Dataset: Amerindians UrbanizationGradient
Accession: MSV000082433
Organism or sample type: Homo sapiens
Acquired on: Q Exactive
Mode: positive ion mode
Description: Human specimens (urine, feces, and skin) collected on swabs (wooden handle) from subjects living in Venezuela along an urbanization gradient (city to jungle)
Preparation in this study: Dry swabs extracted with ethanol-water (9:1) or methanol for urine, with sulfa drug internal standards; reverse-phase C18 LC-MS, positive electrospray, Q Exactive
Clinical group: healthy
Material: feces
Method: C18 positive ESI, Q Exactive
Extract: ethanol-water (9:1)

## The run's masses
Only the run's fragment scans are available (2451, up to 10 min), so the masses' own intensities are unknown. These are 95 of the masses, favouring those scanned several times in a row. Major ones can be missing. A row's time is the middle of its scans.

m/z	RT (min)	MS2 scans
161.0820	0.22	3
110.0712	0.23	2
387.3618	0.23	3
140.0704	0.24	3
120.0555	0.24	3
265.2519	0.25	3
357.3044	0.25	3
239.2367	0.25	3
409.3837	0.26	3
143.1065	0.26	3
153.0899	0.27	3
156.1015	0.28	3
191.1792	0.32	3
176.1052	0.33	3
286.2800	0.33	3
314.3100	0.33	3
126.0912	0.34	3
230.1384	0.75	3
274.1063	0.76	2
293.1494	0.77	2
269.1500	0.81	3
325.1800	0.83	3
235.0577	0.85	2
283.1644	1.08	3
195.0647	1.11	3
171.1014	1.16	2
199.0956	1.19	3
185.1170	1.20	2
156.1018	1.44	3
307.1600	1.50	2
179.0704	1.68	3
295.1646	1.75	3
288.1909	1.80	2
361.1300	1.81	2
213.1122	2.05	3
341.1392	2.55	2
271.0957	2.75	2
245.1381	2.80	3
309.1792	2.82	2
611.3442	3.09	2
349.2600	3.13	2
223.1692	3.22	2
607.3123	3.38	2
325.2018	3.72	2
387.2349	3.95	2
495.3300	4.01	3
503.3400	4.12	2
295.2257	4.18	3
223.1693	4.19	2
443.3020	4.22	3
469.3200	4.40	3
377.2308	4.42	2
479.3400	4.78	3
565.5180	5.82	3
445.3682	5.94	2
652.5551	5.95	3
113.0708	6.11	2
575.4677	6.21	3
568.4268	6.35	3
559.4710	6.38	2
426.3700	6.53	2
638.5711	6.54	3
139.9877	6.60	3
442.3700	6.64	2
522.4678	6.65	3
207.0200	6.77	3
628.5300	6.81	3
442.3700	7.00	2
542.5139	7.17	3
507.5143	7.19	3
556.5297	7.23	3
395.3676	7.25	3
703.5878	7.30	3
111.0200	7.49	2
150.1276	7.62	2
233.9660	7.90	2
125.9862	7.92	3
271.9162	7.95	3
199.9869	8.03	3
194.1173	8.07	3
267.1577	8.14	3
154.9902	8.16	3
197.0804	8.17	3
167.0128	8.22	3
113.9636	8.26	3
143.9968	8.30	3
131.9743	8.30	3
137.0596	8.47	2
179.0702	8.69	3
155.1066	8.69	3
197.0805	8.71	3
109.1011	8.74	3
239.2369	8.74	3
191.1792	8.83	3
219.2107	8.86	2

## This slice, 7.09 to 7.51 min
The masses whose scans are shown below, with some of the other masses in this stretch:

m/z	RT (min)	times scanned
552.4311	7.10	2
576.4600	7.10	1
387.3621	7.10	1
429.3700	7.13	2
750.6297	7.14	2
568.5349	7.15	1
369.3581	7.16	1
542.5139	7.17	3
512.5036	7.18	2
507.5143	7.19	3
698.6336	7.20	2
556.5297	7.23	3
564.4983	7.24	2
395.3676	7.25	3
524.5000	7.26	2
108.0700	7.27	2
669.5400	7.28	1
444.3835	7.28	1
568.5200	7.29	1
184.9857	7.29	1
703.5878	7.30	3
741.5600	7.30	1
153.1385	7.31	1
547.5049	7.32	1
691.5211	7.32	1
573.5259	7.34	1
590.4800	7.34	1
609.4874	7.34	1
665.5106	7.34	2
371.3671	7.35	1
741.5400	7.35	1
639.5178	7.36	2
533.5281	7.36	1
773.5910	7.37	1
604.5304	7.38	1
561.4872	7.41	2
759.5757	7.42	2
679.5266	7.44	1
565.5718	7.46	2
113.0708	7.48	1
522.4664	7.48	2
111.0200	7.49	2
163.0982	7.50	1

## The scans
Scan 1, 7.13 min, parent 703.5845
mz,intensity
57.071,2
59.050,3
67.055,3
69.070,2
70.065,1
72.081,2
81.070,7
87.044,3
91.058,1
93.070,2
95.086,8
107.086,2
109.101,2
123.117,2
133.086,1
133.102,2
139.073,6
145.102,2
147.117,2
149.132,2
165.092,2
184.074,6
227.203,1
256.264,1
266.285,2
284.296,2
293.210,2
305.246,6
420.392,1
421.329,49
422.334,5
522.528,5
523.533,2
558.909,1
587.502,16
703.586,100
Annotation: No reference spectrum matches. Candidate ion formulas, none certain: C39H79N2O8+, score 0.12. Small ions: 107.086 C8H11+, 95.086 C7H11+, 87.044 C4H7O2+, 81.070 C6H9+, 67.055 C5H7+, 59.050 C3H7O+.

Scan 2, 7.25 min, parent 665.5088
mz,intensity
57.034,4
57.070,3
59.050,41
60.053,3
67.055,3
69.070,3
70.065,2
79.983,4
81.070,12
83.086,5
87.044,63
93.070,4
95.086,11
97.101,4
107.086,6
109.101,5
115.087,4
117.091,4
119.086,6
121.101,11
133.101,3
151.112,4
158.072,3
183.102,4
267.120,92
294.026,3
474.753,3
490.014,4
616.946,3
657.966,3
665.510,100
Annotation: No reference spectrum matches. Candidate ion formulas, none certain: C38H69N2O7+, score 0.23. Small ions: 119.086 C9H11+, 109.101 C8H13+, 107.086 C8H11+, 95.086 C7H11+, 87.044 C4H7O2+, 81.070 C6H9+, 59.050 C3H7O+.

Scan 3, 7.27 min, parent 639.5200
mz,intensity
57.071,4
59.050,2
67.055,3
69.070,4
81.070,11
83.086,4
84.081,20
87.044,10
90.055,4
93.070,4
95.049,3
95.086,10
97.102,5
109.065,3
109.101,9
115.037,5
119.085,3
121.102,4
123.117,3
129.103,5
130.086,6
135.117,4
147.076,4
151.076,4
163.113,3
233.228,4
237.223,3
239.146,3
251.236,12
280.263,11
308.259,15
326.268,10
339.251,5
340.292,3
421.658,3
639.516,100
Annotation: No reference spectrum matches. No formula scored well. Small ions: 163.113 C11H15O+, 151.076 C9H11O2+, 147.076 C5H11N2O3+, 123.117 C9H15+, 119.085 C9H11+, 109.101 C8H13+, 97.102 C7H13+, 95.086 C7H11+, 93.070 C7H9+, 90.055 C3H8NO2+, 87.044 C4H7O2+, 84.081 C5H10N+, 83.086 C6H11+, 81.070 C6H9+, 69.070 C5H9+, 67.055 C5H7+, 59.050 C3H7O+, 57.071 C4H9+. Possible markers: 84.081 (lysine or pipecolate immonium).

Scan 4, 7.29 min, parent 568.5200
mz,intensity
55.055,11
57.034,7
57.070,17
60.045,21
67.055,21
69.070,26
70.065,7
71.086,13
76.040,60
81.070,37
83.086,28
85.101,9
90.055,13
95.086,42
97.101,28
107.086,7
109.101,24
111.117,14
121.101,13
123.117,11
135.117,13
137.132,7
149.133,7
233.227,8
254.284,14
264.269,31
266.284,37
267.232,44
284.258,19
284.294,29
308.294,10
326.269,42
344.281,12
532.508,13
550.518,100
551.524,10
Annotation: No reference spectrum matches. No formula scored well. Small ions: 149.133 C11H17+, 137.132 C10H17+, 123.117 C9H15+, 111.117 C8H15+, 109.101 C8H13+, 107.086 C8H11+, 97.101 C7H13+, 95.086 C7H11+, 90.055 C3H8NO2+, 85.101 C6H13+, 83.086 C6H11+, 81.070 C6H9+, 76.040 C2H6NO2+, 71.086 C5H11+, 70.065 C4H8N+, 69.070 C5H9+, 67.055 C5H7+, 60.045 C2H6NO+, 57.070 C4H9+, 57.034 C3H5O+, 55.055 C4H7+.

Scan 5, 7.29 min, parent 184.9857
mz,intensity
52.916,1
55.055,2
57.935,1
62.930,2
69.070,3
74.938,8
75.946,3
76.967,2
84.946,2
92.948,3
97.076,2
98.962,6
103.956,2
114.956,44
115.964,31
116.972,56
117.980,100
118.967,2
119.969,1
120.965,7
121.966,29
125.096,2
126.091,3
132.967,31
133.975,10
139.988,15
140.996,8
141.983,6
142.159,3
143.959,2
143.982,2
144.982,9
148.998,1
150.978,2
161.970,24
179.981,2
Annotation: Likely inorganic or metal-containing ion.

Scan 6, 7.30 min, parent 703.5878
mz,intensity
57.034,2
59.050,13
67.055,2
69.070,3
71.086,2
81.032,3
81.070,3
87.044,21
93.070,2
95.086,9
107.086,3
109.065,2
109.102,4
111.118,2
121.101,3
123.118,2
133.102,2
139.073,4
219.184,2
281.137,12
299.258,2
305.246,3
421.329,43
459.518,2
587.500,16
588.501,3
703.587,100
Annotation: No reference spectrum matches. No formula scored well. Small ions: 109.102 C8H13+, 107.086 C8H11+, 95.086 C7H11+, 93.070 C7H9+, 87.044 C4H7O2+, 81.070 C6H9+, 69.070 C5H9+, 59.050 C3H7O+, 57.034 C3H5O+.

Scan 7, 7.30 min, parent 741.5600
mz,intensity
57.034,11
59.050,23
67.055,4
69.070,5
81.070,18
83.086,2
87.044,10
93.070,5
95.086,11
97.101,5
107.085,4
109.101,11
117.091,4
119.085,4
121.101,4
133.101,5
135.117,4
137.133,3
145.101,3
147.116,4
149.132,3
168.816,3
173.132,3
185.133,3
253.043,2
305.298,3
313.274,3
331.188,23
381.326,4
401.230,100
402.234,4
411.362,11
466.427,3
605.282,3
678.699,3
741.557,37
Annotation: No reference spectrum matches. No formula scored well. Small ions: 109.101 C8H13+, 97.101 C7H13+, 95.086 C7H11+, 87.044 C4H7O2+, 81.070 C6H9+, 59.050 C3H7O+, 57.034 C3H5O+.

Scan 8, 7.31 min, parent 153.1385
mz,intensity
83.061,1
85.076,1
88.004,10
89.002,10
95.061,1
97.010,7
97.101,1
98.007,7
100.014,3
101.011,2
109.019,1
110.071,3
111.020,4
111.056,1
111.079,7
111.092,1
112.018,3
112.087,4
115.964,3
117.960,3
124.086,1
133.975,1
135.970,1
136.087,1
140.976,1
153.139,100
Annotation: Composition C9H17N2+; not identified further. This ion alone may not settle the call.

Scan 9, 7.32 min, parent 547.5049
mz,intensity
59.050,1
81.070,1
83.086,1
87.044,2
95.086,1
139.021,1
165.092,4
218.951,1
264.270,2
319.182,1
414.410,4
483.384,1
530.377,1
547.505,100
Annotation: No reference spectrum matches. Candidate ion formulas, none certain: C31H67N2O5+, score 0.59. Under C31H67N2O5+: fragment formulas: 414.410 C29H52N+, 264.270 C18H34N+, 165.092 C10H13O2+, 95.086 C7H11+, 87.044 C4H7O2+, 83.086 C6H11+, 81.070 C6H9+, 59.050 C3H7O+.

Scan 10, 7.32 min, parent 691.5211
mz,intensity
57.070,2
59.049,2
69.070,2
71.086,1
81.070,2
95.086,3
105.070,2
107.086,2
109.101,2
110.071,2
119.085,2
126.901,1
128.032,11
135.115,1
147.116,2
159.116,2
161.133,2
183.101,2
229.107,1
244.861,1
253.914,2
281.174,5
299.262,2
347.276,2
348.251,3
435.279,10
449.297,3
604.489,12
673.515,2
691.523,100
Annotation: [M+Na]+ of C38H72N2O7; a weak lead is CCCCCCCCCCCCCCCCC(=O)OC(CCCCCCCC)CCCCCCC(=O)NCC(=O)NC(CO)C(=O)O or something close to it. This ion alone may not settle the call.
Annotated peaks:
  57.070: C4H9+
  59.049: C3H7O+
  69.070: C5H9+
  71.086: C5H11+
  81.070: C6H9+
  95.086: C7H11+
  105.070: C8H9+
  107.086: C8H11+
  109.101: C8H13+
  119.085: C9H11+
  128.032: C3H7NNaO3+
  147.116: C11H15+
  161.133: C12H17+
  183.101: C10H15O3+
  229.107: C11H17O5+
  299.262: C21H33N+•
  347.276: C26H35+
  348.251: C19H35NNaO3+
  449.297: C23H42N2NaO5+
  604.489: C35H67NNaO5+ (loss of C3H5NO2)
  673.515: C38H70N2NaO6+ (loss of H2O)
  691.523: C38H72N2NaO7+ (precursor)

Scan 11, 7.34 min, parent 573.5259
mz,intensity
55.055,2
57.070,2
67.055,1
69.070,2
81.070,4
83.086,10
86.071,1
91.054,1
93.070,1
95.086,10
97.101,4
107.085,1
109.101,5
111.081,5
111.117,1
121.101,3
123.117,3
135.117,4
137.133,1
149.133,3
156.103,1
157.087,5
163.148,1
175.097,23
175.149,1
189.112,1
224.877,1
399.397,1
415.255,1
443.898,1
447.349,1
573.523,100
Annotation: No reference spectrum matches. No formula scored well. Small ions: 157.087 C8H13O3+, 156.103 C8H14NO2+, 149.133 C11H17+, 137.133 C10H17+, 123.117 C9H15+, 111.081 C7H11O+, 109.101 C8H13+, 97.101 C7H13+, 95.086 C7H11+, 93.070 C7H9+, 83.086 C6H11+, 81.070 C6H9+, 69.070 C5H9+, 57.070 C4H9+, 55.055 C4H7+.

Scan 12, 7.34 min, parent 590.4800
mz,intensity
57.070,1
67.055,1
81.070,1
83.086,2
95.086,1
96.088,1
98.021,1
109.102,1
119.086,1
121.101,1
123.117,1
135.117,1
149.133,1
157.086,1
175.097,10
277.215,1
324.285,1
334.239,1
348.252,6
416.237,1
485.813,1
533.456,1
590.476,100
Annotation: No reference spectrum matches. Candidate ion formulas, none certain: C36H64NO5+, score 0.32. Small ions: 149.133 C11H17+, 123.117 C9H15+, 119.086 C9H11+, 109.102 C8H13+, 95.086 C7H11+, 83.086 C6H11+, 81.070 C6H9+, 67.055 C5H7+, 57.070 C4H9+.

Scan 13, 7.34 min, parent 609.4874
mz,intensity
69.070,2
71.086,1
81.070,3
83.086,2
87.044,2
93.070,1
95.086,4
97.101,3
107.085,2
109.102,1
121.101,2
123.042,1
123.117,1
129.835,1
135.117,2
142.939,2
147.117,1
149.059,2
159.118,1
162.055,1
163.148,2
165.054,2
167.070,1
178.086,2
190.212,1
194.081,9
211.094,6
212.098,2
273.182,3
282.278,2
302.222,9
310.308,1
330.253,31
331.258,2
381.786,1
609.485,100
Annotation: A weak lead: FA 36:5;O2 ethyl ester, C38H66O4, [M+Na]+. This ion alone may not settle the call.
Annotated peaks:
  69.070: C5H9+
  81.070: C6H9+
  83.086: C6H11+
  87.044: C4H7O2+
  93.070: C7H9+
  95.086: C7H11+
  97.101: C7H13+
  107.085: C8H11+
  109.102: C8H13+
  123.042: C5H8NaO2+
  147.117: C11H15+
  149.059: C9H9O2+
  163.148: C12H19+
  165.054: C9H9O3+
  167.070: C9H11O3+
  211.094: C9H16NaO4+
  273.182: C16H26NaO2+
  609.485: C38H66NaO4+ (precursor)

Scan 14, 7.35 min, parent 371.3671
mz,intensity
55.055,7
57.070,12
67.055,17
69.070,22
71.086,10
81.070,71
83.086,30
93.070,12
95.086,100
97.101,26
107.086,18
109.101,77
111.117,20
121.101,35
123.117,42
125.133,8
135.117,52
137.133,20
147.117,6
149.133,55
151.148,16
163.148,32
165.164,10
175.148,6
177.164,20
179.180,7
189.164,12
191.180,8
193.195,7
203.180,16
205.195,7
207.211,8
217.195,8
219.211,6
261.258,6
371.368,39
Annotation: Composition C27H47+; not identified further. Class: Steroids and steroid derivatives.
Annotated peaks:
  55.055: C4H7+
  57.070: C4H9+
  67.055: C5H7+
  69.070: C5H9+
  71.086: C5H11+
  81.070: C6H9+
  83.086: C6H11+
  93.070: C7H9+
  95.086: C7H11+
  97.101: C7H13+
  107.086: C8H11+
  109.101: C8H13+
  111.117: C8H15+
  123.117: C9H15+
  125.133: C9H17+
  137.133: C10H17+
  147.117: C11H15+
  149.133: C11H17+
  151.148: C11H19+
  163.148: C12H19+
  165.164: C12H21+
  175.148: C13H19+ (loss of C14H28)
  177.164: C13H21+ (loss of C14H26)
  179.180: C13H23+ (loss of C14H24)
  189.164: C14H21+ (loss of C13H26)
  191.180: C14H23+ (loss of C13H24)
  193.195: C14H25+ (loss of C13H22)
  203.180: C15H23+ (loss of C12H24)
  205.195: C15H25+ (loss of C12H22)
  207.211: C15H27+ (loss of C12H20)
  217.195: C16H25+ (loss of C11H22)
  219.211: C16H27+ (loss of C11H20)
  261.258: C19H33+ (loss of C8H14)
  371.368: C27H47+ (precursor)

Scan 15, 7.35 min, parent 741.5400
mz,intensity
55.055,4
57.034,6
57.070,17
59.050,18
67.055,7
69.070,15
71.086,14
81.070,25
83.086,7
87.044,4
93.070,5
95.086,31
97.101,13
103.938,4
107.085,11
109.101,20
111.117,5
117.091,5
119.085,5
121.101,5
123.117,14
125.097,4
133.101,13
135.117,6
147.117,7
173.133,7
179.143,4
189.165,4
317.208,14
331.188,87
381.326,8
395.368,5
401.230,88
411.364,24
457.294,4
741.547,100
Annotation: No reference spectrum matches. No formula scored well. Small ions: 173.133 C13H17+, 147.117 C11H15+, 123.117 C9H15+, 119.085 C9H11+, 111.117 C8H15+, 109.101 C8H13+, 107.085 C8H11+, 97.101 C7H13+, 95.086 C7H11+, 93.070 C7H9+, 83.086 C6H11+, 81.070 C6H9+, 71.086 C5H11+, 69.070 C5H9+, 67.055 C5H7+, 59.050 C3H7O+, 57.070 C4H9+, 57.034 C3H5O+.

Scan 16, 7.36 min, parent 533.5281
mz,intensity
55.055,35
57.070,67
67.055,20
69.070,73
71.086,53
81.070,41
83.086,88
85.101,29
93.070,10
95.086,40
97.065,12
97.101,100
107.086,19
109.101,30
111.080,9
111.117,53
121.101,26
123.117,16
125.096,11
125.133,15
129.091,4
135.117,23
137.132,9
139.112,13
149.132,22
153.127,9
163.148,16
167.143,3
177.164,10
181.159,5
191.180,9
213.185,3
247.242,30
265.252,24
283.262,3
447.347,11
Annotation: Ion C36H69O2+, likely [M+H]+ of C36H68O2; structure open.
Annotated peaks:
  55.055: C4H7+
  57.070: C4H9+
  67.055: C5H7+
  69.070: C5H9+
  71.086: C5H11+
  81.070: C6H9+
  83.086: C6H11+
  85.101: C6H13+
  93.070: C7H9+
  95.086: C7H11+
  97.065: C6H9O+
  97.101: C7H13+
  107.086: C8H11+
  109.101: C8H13+
  111.080: C7H11O+
  111.117: C8H15+
  123.117: C9H15+
  125.096: C8H13O+
  125.133: C9H17+
  129.091: C7H13O2+
  137.132: C10H17+
  139.112: C9H15O+
  149.132: C11H17+
  153.127: C10H17O+
  163.148: C12H19+
  177.164: C13H21+
  181.159: C12H21O+
  191.180: C14H23+
  247.242: C18H31+
  265.252: C18H33O+

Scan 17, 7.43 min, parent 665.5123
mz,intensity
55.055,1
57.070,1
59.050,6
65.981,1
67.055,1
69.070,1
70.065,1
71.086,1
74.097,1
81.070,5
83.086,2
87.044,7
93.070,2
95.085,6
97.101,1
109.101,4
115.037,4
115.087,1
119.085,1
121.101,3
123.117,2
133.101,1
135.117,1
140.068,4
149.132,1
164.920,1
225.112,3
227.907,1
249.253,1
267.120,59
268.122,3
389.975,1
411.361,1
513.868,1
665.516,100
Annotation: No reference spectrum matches. No formula scored well. Small ions: 109.101 C8H13+, 95.085 C7H11+, 87.044 C4H7O2+, 81.070 C6H9+, 59.050 C3H7O+.

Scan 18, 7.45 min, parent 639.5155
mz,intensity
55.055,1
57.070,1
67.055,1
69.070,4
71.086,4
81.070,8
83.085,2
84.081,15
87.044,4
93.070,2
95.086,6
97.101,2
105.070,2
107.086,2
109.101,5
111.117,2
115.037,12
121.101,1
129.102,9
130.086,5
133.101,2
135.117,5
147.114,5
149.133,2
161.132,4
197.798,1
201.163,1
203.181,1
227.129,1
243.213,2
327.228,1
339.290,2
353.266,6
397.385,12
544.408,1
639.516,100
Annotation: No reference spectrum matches. No formula scored well. Small ions: 149.133 C11H17+, 111.117 C8H15+, 109.101 C8H13+, 107.086 C8H11+, 105.070 C8H9+, 97.101 C7H13+, 95.086 C7H11+, 93.070 C7H9+, 87.044 C4H7O2+, 84.081 C5H10N+, 83.085 C6H11+, 81.070 C6H9+, 71.086 C5H11+, 69.070 C5H9+, 67.055 C5H7+, 57.070 C4H9+, 55.055 C4H7+. Possible markers: 84.081 (lysine or pipecolate immonium).

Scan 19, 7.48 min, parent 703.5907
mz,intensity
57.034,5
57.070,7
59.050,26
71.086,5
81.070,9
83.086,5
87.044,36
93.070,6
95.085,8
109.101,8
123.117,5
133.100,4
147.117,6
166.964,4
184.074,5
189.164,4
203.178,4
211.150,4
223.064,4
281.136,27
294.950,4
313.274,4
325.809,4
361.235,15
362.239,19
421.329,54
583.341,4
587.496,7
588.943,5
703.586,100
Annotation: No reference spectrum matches. No formula scored well. Small ions: 147.117 C11H15+, 123.117 C9H15+, 109.101 C8H13+, 95.085 C7H11+, 93.070 C7H9+, 87.044 C4H7O2+, 83.086 C6H11+, 81.070 C6H9+, 71.086 C5H11+, 59.050 C3H7O+, 57.070 C4H9+, 57.034 C3H5O+.

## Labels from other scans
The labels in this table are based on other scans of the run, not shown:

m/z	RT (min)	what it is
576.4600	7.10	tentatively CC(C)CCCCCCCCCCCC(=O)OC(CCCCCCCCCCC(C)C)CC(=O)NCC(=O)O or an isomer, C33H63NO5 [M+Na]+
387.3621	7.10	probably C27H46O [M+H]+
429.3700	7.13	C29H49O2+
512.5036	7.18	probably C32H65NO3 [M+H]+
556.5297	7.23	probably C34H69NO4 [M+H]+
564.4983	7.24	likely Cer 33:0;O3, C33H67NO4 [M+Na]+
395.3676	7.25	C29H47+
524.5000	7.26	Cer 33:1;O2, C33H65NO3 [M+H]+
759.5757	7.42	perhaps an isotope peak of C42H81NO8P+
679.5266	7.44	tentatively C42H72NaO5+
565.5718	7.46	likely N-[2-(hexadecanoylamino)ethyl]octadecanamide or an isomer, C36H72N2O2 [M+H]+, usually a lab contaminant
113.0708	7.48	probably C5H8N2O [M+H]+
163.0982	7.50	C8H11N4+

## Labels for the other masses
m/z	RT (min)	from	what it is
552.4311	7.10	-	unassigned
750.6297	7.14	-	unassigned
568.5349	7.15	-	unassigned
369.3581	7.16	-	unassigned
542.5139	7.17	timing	probably [M+H]+ of the molecule that gives 564.4983 (likely Cer 33:0;O3)
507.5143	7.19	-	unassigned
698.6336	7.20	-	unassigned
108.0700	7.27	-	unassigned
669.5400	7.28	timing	probably [M+H]+ of the molecule that gives 691.5211 (C38H72N2O7)
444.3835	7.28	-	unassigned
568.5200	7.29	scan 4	unassigned
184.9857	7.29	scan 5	probably an inorganic or metal-containing ion
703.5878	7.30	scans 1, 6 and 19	unassigned
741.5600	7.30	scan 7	unassigned
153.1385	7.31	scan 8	probably C9H17N2+
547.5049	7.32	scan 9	unassigned
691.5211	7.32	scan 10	tentatively CCCCCCCCCCCCCCCCC(=O)OC(CCCCCCCC)CCCCCCC(=O)NCC(=O)NC(CO)C(=O)O or an isomer, C38H72N2O7 [M+Na]+
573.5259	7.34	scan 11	unassigned
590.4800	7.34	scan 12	unassigned
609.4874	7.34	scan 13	tentatively FA 36:5;O2 ethyl ester, C38H66O4 [M+Na]+
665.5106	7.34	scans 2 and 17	unassigned
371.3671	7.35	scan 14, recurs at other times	C27H47+ (perhaps background, or a peak's tail)
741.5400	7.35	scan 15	unassigned
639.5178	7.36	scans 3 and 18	unassigned
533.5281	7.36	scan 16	probably C36H68O2 [M+H]+
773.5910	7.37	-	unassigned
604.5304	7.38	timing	probably [M+NH4]+ of the molecule that gives 609.4874 (tentatively FA 36:5;O2 ethyl ester)
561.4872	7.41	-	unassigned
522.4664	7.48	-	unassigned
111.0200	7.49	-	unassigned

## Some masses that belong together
- At 7.24 min, 2 masses probably come from one molecule, likely Cer 33:0;O3 (C33H67NO4): 564.4983 [M+Na]+ and 542.5139 [M+H]+.
- At 7.32 min, 2 masses probably come from one molecule, tentatively CCCCCCCCCCCCCCCCC(=O)OC(CCCCCCCC)CCCCCCC(=O)NCC(=O)NC(CO)C(=O)O or an isomer (C38H72N2O7): 691.5211 [M+Na]+ and 669.5400 [M+H]+.
- At 7.34 min, 2 masses probably come from one molecule, tentatively FA 36:5;O2 ethyl ester (C38H66O4): 609.4874 [M+Na]+ and 604.5304 [M+NH4]+.